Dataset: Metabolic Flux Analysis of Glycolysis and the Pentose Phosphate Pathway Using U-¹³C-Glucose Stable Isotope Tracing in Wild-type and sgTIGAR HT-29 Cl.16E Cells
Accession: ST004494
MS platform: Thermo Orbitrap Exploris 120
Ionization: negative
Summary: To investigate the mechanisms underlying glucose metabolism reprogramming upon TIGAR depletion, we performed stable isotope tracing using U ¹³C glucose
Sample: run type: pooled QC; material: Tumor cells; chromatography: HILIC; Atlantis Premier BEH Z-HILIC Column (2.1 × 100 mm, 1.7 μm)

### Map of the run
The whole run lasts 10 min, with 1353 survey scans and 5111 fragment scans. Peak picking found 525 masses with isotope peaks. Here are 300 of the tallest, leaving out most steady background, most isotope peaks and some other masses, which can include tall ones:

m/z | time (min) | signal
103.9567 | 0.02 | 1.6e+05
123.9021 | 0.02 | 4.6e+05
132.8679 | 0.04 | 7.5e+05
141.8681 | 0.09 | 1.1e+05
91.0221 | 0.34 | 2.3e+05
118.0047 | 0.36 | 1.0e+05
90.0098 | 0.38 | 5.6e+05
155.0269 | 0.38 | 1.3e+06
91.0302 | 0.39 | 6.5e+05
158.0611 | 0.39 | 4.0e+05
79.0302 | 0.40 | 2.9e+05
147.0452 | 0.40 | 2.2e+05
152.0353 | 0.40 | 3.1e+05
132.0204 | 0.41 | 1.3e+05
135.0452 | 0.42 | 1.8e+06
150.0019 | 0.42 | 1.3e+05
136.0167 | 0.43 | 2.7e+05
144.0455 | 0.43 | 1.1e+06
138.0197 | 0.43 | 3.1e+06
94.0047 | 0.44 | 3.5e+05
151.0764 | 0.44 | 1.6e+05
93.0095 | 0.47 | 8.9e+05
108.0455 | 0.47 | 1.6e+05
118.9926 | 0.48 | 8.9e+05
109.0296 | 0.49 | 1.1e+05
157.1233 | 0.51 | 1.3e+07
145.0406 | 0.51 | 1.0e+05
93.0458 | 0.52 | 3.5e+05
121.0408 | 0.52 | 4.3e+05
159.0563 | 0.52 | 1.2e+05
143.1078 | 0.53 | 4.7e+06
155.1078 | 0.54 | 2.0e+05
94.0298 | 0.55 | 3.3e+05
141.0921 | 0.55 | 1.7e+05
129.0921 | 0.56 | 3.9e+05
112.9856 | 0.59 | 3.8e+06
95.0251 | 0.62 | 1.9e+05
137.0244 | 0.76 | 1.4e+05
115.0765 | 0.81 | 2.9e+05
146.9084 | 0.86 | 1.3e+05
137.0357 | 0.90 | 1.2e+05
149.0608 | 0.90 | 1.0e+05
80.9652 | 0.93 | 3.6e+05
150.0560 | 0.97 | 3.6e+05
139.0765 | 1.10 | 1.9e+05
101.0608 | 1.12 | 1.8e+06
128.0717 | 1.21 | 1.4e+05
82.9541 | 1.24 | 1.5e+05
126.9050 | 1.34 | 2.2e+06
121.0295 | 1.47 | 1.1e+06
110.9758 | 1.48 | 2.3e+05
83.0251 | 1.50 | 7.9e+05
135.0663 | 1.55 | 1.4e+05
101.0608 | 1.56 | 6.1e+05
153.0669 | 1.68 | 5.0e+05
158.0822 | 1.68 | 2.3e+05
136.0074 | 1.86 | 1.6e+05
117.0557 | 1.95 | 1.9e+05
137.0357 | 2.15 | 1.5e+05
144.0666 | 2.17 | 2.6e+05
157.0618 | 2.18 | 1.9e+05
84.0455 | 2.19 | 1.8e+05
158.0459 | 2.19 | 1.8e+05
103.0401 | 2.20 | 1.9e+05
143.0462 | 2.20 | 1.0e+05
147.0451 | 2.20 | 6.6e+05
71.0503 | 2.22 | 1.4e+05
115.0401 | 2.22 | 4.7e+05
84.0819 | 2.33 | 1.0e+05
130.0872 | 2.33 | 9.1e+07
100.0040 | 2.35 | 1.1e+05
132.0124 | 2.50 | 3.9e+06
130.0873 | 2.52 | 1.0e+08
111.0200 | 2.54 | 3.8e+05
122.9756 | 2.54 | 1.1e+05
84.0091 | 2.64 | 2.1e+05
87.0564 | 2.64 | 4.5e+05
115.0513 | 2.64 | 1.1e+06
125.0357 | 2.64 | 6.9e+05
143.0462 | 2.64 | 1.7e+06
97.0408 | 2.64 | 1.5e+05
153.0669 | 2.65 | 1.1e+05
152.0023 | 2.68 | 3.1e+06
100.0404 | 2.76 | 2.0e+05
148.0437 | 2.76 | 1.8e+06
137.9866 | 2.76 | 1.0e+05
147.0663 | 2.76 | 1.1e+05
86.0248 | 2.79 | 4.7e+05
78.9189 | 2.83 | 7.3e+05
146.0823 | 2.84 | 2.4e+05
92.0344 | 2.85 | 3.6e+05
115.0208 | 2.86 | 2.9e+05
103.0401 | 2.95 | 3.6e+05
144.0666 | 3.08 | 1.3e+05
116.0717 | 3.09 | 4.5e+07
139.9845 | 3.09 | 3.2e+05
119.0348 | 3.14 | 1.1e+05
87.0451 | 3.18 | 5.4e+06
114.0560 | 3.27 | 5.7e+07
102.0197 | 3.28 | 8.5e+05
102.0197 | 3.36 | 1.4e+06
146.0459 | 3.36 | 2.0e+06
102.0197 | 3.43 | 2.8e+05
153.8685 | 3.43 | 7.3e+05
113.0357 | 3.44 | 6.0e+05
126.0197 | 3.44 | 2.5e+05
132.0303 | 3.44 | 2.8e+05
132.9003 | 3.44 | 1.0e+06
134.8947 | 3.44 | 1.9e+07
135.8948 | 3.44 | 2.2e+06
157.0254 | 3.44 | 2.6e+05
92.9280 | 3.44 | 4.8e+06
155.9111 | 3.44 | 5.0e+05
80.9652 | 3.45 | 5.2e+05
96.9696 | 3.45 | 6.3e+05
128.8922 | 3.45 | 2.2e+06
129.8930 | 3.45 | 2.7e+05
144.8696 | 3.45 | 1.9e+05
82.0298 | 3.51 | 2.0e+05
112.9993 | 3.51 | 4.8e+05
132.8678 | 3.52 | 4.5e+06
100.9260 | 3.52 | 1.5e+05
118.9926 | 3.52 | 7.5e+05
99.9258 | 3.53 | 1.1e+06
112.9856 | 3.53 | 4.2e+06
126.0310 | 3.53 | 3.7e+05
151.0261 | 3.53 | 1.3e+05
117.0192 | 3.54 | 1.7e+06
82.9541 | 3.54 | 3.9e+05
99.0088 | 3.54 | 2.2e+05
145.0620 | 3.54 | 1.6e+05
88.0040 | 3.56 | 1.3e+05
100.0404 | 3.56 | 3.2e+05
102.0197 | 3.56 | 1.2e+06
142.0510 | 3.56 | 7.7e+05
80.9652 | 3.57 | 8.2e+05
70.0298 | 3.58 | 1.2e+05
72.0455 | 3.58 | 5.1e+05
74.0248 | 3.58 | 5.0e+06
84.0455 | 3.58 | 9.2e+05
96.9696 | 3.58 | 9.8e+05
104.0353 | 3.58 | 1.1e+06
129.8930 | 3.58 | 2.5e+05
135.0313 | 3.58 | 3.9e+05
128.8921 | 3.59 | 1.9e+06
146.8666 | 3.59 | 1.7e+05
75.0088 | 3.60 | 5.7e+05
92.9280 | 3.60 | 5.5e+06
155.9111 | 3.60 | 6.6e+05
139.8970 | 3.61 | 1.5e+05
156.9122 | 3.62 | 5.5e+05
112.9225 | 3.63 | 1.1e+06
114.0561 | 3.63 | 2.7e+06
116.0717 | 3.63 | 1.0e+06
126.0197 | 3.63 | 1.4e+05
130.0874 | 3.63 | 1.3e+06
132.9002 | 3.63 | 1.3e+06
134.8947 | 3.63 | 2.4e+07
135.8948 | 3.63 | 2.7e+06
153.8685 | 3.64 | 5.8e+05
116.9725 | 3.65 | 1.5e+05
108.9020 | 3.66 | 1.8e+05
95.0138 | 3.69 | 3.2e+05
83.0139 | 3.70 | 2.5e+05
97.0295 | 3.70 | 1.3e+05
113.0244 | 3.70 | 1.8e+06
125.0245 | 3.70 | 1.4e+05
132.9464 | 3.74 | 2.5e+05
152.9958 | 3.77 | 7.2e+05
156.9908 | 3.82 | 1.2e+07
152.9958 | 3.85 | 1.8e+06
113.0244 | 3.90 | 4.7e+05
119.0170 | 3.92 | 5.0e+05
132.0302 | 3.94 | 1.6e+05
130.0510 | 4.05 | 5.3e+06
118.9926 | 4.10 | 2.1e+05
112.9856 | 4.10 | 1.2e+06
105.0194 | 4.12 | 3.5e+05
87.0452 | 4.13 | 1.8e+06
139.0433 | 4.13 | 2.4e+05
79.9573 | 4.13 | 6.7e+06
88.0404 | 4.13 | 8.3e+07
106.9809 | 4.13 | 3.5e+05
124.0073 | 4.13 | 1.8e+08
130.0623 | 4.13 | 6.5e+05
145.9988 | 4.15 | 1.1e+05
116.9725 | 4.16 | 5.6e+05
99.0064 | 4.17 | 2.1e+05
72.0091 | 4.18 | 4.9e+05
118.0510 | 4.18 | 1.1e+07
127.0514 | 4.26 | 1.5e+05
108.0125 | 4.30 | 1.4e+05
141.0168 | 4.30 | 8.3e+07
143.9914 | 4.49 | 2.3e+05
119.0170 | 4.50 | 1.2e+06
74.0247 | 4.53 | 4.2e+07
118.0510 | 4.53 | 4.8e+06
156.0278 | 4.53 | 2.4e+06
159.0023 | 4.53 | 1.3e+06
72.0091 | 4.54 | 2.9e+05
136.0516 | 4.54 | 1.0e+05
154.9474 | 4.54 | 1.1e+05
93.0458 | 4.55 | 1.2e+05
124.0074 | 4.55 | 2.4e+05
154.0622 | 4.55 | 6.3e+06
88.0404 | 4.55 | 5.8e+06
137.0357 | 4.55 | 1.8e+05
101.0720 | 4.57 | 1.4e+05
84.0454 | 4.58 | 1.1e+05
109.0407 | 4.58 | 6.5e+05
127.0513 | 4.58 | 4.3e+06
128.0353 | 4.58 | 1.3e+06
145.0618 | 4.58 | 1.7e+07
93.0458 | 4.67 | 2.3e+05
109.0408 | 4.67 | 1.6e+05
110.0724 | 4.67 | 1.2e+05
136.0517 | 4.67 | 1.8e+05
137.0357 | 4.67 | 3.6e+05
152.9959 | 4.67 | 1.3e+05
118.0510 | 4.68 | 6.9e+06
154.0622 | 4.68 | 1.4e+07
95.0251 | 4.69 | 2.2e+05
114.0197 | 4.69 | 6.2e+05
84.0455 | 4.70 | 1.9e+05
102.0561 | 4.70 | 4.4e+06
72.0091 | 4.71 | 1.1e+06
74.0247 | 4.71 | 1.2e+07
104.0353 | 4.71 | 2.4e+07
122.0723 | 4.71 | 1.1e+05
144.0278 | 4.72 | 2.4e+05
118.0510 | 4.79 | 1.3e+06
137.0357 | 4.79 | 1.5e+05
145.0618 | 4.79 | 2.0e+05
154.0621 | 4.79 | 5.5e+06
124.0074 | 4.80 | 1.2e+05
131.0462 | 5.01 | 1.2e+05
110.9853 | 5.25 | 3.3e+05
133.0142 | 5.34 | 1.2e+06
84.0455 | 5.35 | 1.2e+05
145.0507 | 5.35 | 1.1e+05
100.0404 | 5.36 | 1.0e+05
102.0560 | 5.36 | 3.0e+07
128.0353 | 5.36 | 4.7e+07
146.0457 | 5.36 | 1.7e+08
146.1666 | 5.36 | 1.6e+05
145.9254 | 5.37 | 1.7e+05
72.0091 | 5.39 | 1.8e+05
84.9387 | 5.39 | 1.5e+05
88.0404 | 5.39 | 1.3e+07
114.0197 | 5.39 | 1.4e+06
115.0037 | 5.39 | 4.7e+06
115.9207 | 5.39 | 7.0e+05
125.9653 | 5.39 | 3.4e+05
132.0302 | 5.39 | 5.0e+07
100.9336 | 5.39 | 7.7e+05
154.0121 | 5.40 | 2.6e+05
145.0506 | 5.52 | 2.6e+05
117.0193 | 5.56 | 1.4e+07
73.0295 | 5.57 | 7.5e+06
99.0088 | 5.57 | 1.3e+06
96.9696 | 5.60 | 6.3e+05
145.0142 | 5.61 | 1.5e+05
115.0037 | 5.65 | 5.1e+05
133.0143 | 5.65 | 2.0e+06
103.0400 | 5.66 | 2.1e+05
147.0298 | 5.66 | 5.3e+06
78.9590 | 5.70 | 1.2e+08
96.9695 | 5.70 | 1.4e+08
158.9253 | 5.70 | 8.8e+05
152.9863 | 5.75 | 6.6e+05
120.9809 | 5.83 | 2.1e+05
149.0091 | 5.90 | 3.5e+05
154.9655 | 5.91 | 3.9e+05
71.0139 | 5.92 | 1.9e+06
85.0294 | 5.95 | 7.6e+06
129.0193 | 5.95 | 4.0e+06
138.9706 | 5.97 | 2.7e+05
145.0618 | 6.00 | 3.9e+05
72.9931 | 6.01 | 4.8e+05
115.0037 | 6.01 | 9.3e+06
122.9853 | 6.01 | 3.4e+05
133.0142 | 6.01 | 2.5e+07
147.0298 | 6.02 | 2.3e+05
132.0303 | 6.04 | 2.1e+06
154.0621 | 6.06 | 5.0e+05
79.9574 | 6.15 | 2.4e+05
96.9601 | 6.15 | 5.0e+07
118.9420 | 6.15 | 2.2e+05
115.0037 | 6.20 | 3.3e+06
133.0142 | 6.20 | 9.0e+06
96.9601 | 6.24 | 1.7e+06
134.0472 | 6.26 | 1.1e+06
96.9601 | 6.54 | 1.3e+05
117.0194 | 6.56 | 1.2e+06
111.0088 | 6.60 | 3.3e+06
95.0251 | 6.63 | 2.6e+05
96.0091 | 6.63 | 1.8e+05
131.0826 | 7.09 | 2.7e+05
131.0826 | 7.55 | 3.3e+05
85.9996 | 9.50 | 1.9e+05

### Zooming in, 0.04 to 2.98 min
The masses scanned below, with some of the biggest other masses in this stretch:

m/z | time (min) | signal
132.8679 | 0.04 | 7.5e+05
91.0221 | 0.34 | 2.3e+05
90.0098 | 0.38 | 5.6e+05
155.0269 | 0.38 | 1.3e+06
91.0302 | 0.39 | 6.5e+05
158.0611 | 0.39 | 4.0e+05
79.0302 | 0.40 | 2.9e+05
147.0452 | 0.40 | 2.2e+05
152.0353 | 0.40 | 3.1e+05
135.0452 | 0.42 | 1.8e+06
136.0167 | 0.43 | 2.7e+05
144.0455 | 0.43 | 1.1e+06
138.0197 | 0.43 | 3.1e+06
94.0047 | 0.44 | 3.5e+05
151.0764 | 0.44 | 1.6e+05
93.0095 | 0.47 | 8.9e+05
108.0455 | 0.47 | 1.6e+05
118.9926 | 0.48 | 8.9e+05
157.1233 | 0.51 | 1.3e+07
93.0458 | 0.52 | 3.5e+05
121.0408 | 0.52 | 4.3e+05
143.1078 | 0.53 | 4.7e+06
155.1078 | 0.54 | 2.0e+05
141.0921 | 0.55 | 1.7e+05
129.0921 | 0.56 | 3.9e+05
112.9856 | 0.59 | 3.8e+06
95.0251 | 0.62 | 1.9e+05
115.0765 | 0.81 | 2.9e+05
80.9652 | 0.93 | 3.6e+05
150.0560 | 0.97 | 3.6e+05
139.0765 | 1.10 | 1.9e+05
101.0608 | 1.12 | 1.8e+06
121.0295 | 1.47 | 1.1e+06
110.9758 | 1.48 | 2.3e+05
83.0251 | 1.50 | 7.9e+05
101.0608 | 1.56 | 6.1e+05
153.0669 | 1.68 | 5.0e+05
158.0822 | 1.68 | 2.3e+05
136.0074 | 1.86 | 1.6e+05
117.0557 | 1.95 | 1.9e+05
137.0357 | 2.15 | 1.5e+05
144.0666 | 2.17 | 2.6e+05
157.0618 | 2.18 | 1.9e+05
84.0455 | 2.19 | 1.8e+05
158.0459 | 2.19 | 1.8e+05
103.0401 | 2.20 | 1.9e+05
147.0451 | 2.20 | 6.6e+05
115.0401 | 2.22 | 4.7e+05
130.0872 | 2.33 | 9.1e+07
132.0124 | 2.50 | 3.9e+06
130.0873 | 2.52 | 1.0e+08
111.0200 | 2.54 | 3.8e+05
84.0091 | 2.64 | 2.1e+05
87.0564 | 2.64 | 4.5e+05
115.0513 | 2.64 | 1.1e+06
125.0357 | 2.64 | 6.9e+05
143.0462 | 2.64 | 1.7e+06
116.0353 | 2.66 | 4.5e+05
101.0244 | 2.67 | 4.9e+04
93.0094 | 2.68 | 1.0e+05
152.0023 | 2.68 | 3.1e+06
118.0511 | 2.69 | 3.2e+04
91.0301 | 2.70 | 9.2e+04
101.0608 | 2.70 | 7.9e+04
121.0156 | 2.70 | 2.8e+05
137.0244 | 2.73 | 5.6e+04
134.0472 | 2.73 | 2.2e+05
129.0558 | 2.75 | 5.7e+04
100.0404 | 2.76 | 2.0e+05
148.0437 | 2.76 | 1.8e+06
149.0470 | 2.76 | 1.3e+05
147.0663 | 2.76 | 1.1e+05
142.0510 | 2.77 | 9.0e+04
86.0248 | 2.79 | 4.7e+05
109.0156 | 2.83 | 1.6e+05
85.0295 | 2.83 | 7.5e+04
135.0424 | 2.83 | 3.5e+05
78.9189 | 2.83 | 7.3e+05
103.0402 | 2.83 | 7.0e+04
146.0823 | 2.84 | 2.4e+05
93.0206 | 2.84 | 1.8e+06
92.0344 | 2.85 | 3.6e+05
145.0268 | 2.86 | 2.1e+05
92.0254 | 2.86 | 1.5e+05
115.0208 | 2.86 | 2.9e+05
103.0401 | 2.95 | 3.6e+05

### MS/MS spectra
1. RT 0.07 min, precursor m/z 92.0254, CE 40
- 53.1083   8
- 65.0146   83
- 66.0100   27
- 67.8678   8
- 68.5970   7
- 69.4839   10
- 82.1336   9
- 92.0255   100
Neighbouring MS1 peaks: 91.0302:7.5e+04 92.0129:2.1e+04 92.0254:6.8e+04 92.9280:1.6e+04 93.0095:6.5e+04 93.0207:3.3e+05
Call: Precursor loses HCN to 65.0146. C4H2N3-; most likely C4H3N3 as [M-H]-. No structure assigned.

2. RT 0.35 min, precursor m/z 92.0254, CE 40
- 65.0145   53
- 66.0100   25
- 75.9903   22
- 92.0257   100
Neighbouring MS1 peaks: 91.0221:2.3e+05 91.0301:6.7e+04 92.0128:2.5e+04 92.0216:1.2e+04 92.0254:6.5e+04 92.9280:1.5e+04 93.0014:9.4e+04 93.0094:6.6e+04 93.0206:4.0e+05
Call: Precursor loses HCN to 65.0145. C4H2N3-; most likely C4H3N3 as [M-H]-. No structure assigned.

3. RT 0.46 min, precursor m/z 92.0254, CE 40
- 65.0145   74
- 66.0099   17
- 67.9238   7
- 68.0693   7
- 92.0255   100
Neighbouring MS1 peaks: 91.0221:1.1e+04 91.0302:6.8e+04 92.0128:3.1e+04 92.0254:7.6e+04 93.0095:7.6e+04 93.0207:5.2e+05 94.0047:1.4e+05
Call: C4H2N3-; most likely C4H3N3 as [M-H]-. No structure assigned.

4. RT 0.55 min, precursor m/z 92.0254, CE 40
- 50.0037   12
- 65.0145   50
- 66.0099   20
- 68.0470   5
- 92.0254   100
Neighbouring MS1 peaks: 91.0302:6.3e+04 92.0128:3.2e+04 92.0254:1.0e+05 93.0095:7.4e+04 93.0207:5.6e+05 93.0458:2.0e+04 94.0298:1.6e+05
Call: C4H2N3-; most likely C4H3N3 as [M-H]-. No structure assigned.

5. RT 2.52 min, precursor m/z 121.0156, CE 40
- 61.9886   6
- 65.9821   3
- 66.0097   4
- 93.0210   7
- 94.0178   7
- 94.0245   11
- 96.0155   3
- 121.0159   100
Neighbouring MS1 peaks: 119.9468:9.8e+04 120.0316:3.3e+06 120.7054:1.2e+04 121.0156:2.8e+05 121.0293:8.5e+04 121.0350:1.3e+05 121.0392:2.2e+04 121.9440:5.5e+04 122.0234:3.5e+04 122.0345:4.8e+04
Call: Precursor loses CO to 93.0210. Tentative composition C4HN4O-.

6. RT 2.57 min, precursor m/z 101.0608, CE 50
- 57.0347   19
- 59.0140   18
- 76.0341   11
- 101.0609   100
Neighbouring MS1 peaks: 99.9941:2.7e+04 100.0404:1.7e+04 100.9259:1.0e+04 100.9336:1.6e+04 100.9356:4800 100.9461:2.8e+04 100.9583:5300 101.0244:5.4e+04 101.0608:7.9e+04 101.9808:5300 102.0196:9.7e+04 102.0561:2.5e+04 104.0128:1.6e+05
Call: C5H9O2-; most likely C5H10O2 as [M-H]-. No structure assigned.
Possible structures for C5H10O2 [M-H]- (probability):
- 1,2-dimethylcyclopropane-1,2-diol, CC1(O)CC1(C)O 28%
- pent-3-ene-2,3-diol, CC=C(O)C(C)O 5%
- not listed 67%

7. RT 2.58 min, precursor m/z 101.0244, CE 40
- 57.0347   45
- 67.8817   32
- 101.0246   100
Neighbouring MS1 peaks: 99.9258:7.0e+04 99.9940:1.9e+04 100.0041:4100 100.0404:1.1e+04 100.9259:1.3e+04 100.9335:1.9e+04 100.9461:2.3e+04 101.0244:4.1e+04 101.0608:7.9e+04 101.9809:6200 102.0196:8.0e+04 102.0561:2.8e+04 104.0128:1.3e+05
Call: Ion formula C4H5O3-; adduct and structure open. May be an in-source fragment.

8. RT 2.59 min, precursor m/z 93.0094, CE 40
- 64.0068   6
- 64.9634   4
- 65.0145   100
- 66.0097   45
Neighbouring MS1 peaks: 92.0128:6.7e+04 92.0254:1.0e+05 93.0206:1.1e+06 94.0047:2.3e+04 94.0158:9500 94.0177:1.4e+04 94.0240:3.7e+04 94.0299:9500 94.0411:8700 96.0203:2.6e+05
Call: C4HN2O-; most likely C4H2N2O as [M-H]-. No structure assigned.
Possible structures for C4H2N2O [M-H]- (probability):
- 2-(hydroxymethylidene)propanedinitrile, N#CC(C#N)=CO 23%
- not listed 77%

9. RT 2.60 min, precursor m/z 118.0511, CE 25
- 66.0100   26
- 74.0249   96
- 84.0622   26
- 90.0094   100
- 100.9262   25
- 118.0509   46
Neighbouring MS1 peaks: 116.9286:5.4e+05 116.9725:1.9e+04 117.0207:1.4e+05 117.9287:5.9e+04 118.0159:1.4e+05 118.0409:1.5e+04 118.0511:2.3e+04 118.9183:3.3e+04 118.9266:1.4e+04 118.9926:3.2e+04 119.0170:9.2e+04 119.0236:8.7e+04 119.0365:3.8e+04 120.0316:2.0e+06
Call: Ion formula C4H8NO3-; adduct and structure open. The spectrum may be mixed.

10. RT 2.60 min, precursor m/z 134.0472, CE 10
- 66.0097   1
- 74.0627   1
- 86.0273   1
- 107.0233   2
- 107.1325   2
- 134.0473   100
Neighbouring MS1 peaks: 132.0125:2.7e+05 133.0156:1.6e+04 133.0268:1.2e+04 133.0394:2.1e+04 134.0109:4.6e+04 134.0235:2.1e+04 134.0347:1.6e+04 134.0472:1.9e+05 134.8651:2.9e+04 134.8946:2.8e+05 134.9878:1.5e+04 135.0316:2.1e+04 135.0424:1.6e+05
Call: Ion formula C5H4N5-; adduct and structure open.

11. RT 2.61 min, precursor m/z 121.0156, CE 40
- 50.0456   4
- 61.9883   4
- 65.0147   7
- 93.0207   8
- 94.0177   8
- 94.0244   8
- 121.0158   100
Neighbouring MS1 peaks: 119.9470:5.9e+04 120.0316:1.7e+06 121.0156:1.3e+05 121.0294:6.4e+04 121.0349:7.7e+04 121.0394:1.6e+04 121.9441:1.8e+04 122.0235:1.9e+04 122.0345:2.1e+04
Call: Precursor loses CO to 93.0207. Tentative composition C4HN4O-. The spectrum may be mixed.

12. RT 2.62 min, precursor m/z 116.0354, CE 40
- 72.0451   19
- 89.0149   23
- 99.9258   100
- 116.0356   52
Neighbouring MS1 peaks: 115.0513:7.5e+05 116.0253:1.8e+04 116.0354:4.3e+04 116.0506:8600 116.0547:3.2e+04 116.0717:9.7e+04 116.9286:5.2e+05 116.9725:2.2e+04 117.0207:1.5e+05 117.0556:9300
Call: Tentative composition C4H6NO3-. The spectrum may be mixed.

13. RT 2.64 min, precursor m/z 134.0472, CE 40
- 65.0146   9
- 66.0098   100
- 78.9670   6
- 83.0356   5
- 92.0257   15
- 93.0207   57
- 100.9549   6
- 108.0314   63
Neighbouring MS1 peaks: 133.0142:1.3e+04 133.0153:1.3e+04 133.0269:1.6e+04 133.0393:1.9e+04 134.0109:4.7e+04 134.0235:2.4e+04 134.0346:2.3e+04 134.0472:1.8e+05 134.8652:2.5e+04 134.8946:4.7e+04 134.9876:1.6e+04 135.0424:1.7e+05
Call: Ion formula C5H4N5-; adduct and structure open.

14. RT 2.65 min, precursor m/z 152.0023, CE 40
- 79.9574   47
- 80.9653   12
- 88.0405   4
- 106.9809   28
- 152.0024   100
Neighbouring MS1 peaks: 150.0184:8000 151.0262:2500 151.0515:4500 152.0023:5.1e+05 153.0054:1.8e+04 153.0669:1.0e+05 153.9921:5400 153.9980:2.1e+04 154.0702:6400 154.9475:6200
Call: C3H6NO4S-; most likely C3H7NO4S as [M-H]-. No structure assigned. Class: Organic sulfonic acids and derivatives.
Possible structures for C3H7NO4S [M-H]- (probability):
- 2-formamidoethanesulfonic acid, O=CNCCS(=O)(=O)O (in silico) 19%
- not listed 81%

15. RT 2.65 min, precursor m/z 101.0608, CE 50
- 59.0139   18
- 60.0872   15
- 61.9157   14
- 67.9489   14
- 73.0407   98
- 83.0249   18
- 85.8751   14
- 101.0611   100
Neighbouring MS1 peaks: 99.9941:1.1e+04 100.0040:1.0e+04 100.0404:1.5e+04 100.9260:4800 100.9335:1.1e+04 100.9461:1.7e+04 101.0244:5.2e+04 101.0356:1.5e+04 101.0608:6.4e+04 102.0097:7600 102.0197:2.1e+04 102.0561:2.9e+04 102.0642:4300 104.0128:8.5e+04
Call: C5H9O2-; most likely C5H10O2 as [M-H]-. No structure assigned. The spectrum may be mixed.

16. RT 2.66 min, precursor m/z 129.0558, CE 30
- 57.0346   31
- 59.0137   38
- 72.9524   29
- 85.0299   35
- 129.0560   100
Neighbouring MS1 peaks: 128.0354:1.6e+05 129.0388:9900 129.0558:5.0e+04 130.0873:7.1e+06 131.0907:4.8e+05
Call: Ion formula C6H9O3-; adduct and structure open.

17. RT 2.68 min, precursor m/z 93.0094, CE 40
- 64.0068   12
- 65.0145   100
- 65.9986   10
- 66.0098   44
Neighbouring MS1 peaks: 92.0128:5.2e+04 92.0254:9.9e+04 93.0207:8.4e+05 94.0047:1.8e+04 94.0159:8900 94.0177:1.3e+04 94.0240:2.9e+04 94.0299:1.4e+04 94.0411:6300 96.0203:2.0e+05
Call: C4HN2O-; most likely C4H2N2O as [M-H]-. No structure assigned.
Possible structures for C4H2N2O [M-H]- (probability):
- 2-(hydroxymethylidene)propanedinitrile, N#CC(C#N)=CO 23%
- not listed 77%

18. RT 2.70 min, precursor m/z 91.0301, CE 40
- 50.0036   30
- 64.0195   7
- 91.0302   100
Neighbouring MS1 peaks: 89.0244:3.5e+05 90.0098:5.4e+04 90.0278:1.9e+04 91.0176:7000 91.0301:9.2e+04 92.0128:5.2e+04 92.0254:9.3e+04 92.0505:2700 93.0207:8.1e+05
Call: C5H3N2-; most likely C5H4N2 as [M-H]-. No structure assigned.
Possible structures for C5H4N2 [M-H]- (probability):
- Pyrrole-2-carbonitrile, N#Cc1ccc[nH]1 21%
- 1H-pyrrole-3-carbonitrile, N#Cc1cc[nH]c1 7%
- pent-2-enedinitrile, N#CC=CCC#N 3%
- not listed 69%

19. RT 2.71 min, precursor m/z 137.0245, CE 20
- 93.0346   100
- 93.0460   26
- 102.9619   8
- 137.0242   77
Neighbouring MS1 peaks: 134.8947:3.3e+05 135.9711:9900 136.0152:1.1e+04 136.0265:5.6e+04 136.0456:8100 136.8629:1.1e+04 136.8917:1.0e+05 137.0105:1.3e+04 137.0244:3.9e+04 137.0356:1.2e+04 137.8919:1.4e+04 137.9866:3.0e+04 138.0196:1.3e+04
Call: Ion formula C7H5O3-; adduct and structure open.

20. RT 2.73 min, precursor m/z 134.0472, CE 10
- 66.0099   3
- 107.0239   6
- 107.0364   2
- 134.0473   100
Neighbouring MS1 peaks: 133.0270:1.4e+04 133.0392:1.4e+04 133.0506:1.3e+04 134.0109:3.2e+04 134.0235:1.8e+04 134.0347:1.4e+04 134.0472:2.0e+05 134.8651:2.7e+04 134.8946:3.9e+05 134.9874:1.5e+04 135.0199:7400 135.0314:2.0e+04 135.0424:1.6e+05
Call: Ion formula C5H4N5-; adduct and structure open.

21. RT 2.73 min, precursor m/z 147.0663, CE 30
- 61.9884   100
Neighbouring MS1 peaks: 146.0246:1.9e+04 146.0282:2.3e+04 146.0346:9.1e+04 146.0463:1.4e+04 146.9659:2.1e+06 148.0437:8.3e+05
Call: Tentative composition C6H11O4-. This ion alone may not settle the call. Much of the strong signal is not assigned to this ion. The spectrum may be mixed.

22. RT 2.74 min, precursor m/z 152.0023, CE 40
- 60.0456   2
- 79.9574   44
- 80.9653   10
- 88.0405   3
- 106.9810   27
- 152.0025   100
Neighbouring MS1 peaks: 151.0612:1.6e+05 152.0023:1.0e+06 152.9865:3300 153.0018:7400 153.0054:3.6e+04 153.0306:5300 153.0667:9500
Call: C3H6NO4S-; most likely C3H7NO4S as [M-H]-. No structure assigned. Class: Organic sulfonic acids and derivatives.
Possible structures for C3H7NO4S [M-H]- (probability):
- 2-formamidoethanesulfonic acid, O=CNCCS(=O)(=O)O (in silico) 19%
- not listed 81%

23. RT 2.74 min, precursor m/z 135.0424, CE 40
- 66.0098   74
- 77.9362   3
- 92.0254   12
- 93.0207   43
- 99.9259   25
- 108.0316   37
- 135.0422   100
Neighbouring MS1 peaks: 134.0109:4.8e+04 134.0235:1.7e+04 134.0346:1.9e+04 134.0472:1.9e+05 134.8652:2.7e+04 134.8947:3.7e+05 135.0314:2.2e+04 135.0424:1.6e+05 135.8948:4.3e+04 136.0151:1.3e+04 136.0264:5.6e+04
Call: C4H3N6-; most likely C4H4N6 as [M-H]-. No structure assigned.

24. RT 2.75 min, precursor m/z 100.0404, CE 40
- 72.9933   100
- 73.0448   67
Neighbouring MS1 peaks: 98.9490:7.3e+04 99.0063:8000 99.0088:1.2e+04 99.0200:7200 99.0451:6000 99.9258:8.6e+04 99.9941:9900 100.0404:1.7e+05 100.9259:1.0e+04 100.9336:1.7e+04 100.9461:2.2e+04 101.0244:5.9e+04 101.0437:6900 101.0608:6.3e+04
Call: Tentative composition C4H6NO2-. This ion alone may not settle the call.

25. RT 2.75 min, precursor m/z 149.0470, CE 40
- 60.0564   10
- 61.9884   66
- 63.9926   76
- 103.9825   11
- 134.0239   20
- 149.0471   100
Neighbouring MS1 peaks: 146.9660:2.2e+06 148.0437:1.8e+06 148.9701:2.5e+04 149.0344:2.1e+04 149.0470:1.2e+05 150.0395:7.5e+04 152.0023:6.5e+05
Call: Tentative composition C5H10NO2S-. What was isolated is the M+1 isotope of that ion.

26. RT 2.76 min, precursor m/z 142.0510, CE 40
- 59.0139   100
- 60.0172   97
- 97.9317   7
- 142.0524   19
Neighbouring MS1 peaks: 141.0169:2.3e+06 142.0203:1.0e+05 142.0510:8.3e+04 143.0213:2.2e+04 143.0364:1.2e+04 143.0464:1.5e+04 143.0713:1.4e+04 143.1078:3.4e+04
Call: C6H8NO3-; most likely C6H9NO3 as [M-H]-. No structure assigned. The spectrum may be mixed.

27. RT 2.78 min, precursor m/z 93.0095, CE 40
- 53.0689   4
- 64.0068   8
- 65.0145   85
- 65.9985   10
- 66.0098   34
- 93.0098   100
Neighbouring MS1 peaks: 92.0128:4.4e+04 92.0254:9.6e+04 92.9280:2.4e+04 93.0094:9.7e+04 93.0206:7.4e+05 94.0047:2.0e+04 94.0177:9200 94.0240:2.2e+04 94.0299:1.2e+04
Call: C4HN2O-; most likely C4H2N2O as [M-H]-. No structure assigned.
Possible structures for C4H2N2O [M-H]- (probability):
- 2-(hydroxymethylidene)propanedinitrile, N#CC(C#N)=CO 23%
- not listed 77%

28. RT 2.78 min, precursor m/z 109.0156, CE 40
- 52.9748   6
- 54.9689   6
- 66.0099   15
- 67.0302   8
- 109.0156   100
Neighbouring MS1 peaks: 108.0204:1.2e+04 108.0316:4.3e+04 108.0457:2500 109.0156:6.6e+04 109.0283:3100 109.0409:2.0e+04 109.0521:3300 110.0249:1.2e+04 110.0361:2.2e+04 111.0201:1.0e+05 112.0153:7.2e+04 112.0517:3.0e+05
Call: Precursor loses HNCO to 66.0099. C3HN4O-; most likely C3H2N4O as [M-H]-. No structure assigned.

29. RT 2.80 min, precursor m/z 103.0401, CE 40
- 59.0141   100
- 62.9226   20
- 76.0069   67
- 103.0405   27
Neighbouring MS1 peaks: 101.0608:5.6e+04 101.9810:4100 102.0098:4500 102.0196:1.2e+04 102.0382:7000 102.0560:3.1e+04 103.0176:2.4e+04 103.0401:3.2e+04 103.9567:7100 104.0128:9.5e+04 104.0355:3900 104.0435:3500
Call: Ion formula C4H7O3-; adduct and structure open.

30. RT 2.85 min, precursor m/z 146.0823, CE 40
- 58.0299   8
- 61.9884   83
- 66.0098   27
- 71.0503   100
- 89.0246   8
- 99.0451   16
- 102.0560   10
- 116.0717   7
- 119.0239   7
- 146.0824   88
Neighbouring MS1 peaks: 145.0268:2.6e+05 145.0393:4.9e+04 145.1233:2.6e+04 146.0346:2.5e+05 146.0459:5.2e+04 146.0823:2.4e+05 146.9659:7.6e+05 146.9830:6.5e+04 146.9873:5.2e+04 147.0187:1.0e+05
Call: Ion formula C6H12NO3-; adduct and structure open.

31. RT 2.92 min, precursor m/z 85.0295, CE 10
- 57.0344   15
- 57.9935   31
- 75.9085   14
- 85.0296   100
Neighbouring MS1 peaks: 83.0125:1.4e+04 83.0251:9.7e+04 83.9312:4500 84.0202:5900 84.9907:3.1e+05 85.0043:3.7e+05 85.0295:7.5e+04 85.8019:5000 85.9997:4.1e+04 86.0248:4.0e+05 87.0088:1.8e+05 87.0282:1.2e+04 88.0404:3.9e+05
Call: Precursor loses CO to 57.0344. C4H5O2-; most likely C4H6O2 as [M-H]-. No structure assigned. The spectrum may be mixed.

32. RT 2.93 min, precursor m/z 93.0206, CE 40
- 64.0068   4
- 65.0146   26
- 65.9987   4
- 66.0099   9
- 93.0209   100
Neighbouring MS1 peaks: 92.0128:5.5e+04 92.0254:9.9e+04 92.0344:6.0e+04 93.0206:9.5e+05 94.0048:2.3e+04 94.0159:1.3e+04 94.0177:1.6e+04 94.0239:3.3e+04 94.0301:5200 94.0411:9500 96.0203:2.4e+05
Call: Precursor loses HCN to 66.0099. C3HN4-; most likely C3H2N4 as [M-H]-. No structure assigned.

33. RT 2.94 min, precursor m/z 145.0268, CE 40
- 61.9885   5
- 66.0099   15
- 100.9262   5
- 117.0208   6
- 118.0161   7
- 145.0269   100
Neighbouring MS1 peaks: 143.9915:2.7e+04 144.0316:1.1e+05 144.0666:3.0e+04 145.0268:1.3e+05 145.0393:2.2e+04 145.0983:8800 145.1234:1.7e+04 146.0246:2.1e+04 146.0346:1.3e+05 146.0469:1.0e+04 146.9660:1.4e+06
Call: Precursor loses HCN to 118.0161. Ion formula C5HN6-; adduct and structure open.

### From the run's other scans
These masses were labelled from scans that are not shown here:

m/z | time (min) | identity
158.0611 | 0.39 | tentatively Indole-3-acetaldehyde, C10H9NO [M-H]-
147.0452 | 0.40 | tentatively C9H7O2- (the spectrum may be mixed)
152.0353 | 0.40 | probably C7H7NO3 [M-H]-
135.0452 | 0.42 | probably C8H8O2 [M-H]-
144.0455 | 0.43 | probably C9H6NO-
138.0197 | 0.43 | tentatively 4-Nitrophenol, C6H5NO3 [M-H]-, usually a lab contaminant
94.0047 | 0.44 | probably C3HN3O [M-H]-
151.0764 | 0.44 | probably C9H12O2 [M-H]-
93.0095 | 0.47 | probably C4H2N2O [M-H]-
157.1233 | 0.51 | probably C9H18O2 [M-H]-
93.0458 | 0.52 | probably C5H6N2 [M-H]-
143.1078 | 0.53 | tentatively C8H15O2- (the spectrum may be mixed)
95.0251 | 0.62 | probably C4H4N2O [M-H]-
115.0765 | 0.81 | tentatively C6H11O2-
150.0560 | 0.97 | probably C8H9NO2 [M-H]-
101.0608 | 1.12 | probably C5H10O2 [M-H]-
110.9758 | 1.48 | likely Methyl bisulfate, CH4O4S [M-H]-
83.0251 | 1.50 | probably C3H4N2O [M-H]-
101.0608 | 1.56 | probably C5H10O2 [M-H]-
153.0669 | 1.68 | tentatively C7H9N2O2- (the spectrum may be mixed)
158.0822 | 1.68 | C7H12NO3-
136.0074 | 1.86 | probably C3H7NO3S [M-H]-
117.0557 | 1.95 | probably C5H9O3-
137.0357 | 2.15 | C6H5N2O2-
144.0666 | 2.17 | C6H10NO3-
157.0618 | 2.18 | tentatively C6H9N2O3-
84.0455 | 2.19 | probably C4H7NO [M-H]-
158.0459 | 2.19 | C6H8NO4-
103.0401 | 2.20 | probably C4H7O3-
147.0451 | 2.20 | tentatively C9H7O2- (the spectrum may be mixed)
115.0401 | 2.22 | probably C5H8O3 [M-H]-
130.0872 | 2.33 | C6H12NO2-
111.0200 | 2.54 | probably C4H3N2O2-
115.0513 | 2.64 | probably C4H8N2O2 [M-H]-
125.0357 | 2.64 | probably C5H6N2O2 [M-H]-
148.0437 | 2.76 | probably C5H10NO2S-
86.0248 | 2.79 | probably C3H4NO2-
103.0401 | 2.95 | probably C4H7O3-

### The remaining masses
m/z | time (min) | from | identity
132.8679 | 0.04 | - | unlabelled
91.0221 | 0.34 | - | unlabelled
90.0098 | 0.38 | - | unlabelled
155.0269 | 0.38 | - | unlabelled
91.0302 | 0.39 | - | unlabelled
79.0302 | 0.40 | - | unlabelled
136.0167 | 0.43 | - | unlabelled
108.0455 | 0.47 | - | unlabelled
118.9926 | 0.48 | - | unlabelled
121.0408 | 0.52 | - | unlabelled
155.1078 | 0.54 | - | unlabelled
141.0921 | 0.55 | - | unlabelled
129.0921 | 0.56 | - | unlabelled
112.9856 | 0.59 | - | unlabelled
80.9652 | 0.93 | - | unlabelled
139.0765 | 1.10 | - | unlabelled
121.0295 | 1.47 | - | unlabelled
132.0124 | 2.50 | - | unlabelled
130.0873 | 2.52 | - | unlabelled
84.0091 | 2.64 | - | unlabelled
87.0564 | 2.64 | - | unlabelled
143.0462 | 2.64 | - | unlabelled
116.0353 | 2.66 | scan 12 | tentatively C4H6NO3- (the spectrum may be mixed)
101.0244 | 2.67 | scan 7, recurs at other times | probably C4H5O3- (perhaps background, or a peak's tail)
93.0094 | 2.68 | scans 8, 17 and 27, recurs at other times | probably C4H2N2O [M-H]- (perhaps background, or a peak's tail)
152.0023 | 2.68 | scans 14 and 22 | probably C3H7NO4S [M-H]-
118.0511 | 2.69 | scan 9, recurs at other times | probably C4H8NO3- (the spectrum may be mixed) (perhaps background, or a peak's tail)
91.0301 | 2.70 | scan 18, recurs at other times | probably C5H4N2 [M-H]- (perhaps background, or a peak's tail)
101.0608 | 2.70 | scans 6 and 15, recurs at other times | probably C5H10O2 [M-H]- (perhaps background, or a peak's tail)
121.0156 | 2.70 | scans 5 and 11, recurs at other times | tentatively C4HN4O- (perhaps background, or a peak's tail)
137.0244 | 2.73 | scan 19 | C7H5O3-
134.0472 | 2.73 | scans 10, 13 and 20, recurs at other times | probably C5H4N5- (perhaps background, or a peak's tail)
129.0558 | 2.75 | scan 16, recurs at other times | C6H9O3- (perhaps background, or a peak's tail)
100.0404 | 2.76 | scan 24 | tentatively C4H6NO2-
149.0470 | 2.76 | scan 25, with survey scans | probably an isotope peak of 148.0437
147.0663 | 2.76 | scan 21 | tentatively C6H11O4- (the spectrum may be mixed)
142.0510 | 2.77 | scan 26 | probably C6H9NO3 [M-H]- (the spectrum may be mixed)
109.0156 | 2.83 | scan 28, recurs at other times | probably C3H2N4O [M-H]- (perhaps background, or a peak's tail)
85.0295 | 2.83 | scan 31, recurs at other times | probably C4H6O2 [M-H]- (the spectrum may be mixed) (perhaps background, or a peak's tail)
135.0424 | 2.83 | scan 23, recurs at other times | probably C4H4N6 [M-H]- (perhaps background, or a peak's tail)
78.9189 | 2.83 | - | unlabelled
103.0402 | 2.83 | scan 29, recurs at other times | C4H7O3- (perhaps background, or a peak's tail)
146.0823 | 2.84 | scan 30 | C6H12NO3-
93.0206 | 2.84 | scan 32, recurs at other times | probably C3H2N4 [M-H]- (perhaps background, or a peak's tail)
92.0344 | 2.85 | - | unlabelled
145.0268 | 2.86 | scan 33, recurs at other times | probably C5HN6- (perhaps background, or a peak's tail)
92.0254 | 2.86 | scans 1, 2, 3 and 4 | probably C4H3N3 [M-H]-
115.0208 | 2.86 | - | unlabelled